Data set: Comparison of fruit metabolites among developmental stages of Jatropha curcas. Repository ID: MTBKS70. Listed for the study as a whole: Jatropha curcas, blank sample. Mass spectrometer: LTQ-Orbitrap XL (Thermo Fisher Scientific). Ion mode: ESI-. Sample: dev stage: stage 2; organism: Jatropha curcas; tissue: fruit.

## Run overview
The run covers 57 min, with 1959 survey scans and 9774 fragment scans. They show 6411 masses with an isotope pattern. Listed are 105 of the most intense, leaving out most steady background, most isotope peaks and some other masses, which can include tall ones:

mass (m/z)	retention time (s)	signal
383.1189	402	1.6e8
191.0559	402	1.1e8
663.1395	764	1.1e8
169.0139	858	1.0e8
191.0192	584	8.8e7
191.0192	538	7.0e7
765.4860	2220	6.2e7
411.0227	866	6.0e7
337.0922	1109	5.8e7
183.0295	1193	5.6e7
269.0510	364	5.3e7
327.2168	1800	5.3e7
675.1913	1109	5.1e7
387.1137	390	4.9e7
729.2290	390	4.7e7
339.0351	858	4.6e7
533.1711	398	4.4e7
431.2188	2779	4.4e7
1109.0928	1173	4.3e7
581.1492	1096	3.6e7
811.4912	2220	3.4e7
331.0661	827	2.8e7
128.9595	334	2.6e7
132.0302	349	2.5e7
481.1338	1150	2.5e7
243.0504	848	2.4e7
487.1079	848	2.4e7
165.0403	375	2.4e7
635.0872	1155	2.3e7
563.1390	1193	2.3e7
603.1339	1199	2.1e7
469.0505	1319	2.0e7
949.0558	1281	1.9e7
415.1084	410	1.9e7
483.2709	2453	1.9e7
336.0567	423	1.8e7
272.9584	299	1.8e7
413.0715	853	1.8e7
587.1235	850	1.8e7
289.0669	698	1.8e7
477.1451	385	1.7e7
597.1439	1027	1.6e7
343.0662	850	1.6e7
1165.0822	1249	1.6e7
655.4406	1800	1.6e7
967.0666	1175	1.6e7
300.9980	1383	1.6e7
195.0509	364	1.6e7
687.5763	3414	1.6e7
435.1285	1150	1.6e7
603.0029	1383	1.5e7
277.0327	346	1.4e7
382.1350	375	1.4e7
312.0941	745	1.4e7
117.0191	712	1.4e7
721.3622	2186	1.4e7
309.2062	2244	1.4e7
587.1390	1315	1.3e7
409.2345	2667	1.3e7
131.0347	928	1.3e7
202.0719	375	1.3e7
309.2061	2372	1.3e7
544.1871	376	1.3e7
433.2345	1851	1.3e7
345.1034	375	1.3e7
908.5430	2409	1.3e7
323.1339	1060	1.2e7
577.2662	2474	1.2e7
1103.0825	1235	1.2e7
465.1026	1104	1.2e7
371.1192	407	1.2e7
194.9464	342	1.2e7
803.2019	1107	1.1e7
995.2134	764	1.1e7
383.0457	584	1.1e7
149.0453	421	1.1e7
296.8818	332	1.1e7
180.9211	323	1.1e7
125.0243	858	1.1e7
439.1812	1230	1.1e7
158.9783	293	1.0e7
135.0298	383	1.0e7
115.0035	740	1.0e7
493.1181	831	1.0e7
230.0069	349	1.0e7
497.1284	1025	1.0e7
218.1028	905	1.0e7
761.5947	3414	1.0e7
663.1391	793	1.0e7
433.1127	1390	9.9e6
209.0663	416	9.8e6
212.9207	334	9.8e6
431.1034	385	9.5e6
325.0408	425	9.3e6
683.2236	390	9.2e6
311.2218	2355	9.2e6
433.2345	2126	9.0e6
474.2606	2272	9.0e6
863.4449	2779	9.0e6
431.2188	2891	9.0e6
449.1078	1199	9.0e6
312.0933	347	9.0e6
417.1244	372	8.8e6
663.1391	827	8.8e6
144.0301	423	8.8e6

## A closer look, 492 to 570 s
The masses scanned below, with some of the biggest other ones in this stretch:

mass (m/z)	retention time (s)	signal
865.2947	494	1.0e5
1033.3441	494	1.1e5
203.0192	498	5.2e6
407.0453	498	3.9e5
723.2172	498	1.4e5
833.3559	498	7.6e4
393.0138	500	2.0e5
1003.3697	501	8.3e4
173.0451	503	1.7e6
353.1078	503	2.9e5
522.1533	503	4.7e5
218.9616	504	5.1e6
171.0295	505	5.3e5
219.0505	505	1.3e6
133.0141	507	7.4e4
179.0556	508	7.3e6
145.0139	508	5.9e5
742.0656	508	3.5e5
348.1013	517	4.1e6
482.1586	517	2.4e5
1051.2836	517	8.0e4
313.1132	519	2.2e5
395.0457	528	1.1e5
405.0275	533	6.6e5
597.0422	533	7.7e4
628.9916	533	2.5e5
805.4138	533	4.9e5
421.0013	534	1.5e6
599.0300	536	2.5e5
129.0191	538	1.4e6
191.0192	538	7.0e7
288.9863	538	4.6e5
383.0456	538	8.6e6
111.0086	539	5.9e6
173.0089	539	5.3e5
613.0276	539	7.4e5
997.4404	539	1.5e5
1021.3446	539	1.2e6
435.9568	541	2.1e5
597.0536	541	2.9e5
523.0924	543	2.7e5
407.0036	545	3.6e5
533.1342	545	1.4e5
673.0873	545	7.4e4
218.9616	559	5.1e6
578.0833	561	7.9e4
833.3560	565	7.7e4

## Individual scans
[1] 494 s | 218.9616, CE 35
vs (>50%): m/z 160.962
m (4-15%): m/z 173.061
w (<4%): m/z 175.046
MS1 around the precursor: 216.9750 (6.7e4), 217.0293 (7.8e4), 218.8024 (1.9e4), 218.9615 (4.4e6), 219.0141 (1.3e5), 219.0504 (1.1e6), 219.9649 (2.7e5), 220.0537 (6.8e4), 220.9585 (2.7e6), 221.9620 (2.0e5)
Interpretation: The ion is C8H5Cl2O3-. This scan alone may not settle the call. Some main peaks are unassigned, so the spectrum may be mixed.

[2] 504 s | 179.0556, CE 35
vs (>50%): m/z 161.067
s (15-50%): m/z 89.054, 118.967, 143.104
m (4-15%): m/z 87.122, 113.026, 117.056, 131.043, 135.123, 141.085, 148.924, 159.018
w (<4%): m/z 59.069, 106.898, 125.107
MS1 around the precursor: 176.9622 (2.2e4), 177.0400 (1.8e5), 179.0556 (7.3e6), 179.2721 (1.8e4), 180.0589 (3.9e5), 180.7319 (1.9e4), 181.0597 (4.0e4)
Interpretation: Tentative composition C6H11O6-. This ion alone may not settle the call. Some main peaks are unassigned, so the spectrum may be mixed.

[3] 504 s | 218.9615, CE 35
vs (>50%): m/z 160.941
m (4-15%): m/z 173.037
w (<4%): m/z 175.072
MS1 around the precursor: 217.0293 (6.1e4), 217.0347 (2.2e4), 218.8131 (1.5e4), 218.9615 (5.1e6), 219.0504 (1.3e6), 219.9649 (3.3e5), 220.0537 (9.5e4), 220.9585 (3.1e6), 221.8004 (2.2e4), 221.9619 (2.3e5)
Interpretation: The ion is C8H5Cl2O3-. This scan alone may not settle the call. Some main peaks are unassigned, so the spectrum may be mixed.

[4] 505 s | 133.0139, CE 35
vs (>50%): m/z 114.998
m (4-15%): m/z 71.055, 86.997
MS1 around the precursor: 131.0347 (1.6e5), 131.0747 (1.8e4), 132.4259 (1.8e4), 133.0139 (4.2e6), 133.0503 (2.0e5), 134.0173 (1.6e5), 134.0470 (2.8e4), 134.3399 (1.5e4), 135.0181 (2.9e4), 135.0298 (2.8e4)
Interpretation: The ion is C4H5O5-. This scan alone may not settle the call. Some main peaks are unassigned, so the spectrum may be mixed.

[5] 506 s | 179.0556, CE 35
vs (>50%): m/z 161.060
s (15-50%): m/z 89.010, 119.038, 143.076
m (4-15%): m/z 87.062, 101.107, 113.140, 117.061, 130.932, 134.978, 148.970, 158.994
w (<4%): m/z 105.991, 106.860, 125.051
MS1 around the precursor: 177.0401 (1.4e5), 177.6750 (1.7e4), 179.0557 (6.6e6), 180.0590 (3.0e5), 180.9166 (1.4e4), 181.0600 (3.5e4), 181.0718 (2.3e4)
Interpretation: The ion is C6H11O6-. This ion alone may not settle the call. Some main peaks are unassigned, so the spectrum may be mixed.

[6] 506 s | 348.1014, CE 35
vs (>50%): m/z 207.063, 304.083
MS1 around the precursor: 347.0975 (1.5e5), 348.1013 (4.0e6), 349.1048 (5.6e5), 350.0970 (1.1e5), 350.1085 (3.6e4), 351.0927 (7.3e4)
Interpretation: [M-H]- of C16H19N3O4S; a weak lead is Ampicillin, CC1(C)SC2C(NC(=O)C(N)c3ccccc3)C(=O)N2C1C(=O)O or something close to it. This scan alone may not settle the call.

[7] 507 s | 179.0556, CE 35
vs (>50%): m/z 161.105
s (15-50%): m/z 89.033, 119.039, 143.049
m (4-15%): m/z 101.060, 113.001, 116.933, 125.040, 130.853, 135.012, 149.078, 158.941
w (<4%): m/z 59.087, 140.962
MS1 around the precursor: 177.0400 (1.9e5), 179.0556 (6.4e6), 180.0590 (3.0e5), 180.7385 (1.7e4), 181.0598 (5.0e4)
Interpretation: The ion is C6H11O6-. This ion alone may not settle the call. Some main peaks are unassigned, so the spectrum may be mixed.

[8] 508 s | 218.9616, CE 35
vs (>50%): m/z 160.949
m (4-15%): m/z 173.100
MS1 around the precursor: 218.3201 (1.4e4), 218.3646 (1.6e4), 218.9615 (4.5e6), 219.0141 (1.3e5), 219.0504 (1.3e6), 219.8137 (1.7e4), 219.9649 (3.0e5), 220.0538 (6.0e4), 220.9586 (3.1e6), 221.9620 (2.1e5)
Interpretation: The ion is C8H5Cl2O3-. This scan alone may not settle the call. Some main peaks are unassigned, so the spectrum may be mixed.

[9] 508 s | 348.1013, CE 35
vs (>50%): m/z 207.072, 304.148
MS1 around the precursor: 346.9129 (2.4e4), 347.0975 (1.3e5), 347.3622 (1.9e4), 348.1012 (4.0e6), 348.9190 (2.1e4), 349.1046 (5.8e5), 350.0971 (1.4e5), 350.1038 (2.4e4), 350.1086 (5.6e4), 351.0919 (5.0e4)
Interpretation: [M-H]- of C16H19N3O4S; a weak lead is Ampicillin, CC1(C)SC2C(NC(=O)C(N)c3ccccc3)C(=O)N2C1C(=O)O or something close to it. This scan alone may not settle the call.

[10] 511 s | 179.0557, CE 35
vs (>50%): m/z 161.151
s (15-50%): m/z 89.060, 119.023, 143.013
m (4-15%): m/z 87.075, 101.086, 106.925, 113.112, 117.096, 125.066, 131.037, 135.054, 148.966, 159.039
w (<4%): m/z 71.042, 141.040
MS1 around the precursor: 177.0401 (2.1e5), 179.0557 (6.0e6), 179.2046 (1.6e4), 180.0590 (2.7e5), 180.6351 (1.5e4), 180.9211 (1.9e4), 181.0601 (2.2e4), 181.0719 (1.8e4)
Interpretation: The ion is C6H11O6-. This ion alone may not settle the call. Some main peaks are unassigned, so the spectrum may be mixed.

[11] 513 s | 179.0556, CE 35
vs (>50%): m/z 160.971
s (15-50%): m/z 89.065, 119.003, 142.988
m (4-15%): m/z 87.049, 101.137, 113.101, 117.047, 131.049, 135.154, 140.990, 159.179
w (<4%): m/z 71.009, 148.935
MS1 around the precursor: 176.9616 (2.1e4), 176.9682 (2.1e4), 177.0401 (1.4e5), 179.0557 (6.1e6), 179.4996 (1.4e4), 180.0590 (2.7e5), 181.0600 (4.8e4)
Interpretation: The ion is C6H11O6-. This ion alone may not settle the call. Some main peaks are unassigned, so the spectrum may be mixed.

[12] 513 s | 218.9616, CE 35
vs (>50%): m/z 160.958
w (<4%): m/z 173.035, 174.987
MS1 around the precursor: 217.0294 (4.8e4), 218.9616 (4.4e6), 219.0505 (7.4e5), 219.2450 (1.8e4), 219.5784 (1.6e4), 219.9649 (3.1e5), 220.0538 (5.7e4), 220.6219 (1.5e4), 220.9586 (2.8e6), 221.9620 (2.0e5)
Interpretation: Tentative composition C8H5Cl2O3-.
Peak assignments:
m/z 160.958 C6H3Cl2O- loss of C2H2O2

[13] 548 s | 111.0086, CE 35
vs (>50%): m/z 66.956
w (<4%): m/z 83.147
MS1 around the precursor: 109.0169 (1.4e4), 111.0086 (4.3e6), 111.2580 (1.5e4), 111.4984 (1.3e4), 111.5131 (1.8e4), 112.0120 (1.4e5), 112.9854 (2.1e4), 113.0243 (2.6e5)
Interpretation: The ion is C5H3O3-. This scan alone may not settle the call. Some main peaks are unassigned, so the spectrum may be mixed.

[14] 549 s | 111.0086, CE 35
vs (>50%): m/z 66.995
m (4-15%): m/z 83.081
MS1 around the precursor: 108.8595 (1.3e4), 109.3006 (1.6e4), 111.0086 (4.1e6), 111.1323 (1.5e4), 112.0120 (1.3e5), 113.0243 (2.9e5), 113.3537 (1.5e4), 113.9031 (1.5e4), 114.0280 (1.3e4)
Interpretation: The ion is C5H3O3-. This scan alone may not settle the call. Some main peaks are unassigned, so the spectrum may be mixed.

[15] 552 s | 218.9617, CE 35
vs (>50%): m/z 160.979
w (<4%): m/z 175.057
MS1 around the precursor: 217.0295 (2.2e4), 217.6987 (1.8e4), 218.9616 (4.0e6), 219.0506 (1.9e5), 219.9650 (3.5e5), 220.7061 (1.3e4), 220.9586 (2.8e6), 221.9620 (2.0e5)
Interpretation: Tentative composition C8H5Cl2O3-. This scan alone may not settle the call. Some main peaks are unassigned, so the spectrum may be mixed.

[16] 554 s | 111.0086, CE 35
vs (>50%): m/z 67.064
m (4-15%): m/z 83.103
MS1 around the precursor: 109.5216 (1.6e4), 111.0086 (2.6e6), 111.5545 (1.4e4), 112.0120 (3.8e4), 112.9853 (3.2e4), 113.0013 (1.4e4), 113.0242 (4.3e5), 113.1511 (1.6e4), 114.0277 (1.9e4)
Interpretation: The ion is C5H3O3-. This scan alone may not settle the call. Some main peaks are unassigned, so the spectrum may be mixed.

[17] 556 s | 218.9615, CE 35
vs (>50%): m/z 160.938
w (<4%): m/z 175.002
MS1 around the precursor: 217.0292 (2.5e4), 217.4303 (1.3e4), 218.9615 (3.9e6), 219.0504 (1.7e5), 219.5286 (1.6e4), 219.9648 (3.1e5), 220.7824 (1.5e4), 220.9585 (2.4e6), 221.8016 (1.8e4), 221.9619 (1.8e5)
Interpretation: The ion is C8H5Cl2O3-. This scan alone may not settle the call. Some main peaks are unassigned, so the spectrum may be mixed.

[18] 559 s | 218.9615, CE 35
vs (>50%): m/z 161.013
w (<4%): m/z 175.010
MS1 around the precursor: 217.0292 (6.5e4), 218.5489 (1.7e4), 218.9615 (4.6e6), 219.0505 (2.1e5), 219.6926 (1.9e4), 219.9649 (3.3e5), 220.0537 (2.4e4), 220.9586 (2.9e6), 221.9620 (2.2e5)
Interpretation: Tentative composition C8H5Cl2O3-. This scan alone may not settle the call. Some main peaks are unassigned, so the spectrum may be mixed.

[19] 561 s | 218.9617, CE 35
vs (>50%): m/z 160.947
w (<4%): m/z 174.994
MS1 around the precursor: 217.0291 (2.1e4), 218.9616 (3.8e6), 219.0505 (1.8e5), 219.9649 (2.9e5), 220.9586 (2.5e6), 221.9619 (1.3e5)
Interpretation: Tentative composition C8H5Cl2O3-. This scan alone may not settle the call. Some main peaks are unassigned, so the spectrum may be mixed.

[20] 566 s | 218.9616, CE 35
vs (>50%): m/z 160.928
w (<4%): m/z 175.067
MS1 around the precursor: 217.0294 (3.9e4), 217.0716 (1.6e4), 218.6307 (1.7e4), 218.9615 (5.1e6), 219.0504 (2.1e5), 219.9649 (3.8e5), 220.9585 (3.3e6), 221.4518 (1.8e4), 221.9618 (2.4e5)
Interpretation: The ion is C8H5Cl2O3-. This scan alone may not settle the call. Some main peaks are unassigned, so the spectrum may be mixed.

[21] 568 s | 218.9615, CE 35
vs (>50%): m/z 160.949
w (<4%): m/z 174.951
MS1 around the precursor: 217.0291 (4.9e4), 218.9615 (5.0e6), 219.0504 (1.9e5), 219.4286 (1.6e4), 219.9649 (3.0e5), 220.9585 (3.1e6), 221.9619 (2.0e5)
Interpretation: Tentative composition C8H5Cl2O3-. This scan alone may not settle the call. Some main peaks are unassigned, so the spectrum may be mixed.

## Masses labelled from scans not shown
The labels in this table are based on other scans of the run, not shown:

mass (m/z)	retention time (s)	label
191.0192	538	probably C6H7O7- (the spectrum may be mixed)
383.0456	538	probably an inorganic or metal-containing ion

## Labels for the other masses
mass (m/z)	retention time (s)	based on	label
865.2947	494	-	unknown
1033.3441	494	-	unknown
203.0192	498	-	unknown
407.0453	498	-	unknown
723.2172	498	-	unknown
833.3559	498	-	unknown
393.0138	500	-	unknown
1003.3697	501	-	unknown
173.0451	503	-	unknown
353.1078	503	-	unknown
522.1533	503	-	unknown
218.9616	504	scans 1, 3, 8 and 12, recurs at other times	probably C8H5Cl2O3- (the spectrum may be mixed) (perhaps background, or a peak's tail)
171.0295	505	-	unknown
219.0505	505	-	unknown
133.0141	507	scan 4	probably C4H5O5- (the spectrum may be mixed)
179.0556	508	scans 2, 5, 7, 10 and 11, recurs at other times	tentatively C6H11O6- (the spectrum may be mixed) (perhaps background, or a peak's tail)
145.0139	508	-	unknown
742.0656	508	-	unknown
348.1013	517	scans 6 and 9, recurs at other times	tentatively Ampicillin or an isomer, C16H19N3O4S [M-H]- (perhaps background, or a peak's tail)
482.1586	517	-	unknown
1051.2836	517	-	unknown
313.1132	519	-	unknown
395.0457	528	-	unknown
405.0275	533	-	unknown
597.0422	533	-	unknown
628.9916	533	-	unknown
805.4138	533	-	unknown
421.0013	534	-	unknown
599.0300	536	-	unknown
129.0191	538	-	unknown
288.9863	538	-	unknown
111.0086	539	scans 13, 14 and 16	probably C5H3O3- (the spectrum may be mixed)
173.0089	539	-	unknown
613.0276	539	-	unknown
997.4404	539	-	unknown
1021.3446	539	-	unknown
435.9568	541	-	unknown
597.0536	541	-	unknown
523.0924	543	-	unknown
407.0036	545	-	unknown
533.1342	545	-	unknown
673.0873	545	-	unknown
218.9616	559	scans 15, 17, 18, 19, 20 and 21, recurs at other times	tentatively C8H5Cl2O3- (the spectrum may be mixed) (perhaps background, or a peak's tail)
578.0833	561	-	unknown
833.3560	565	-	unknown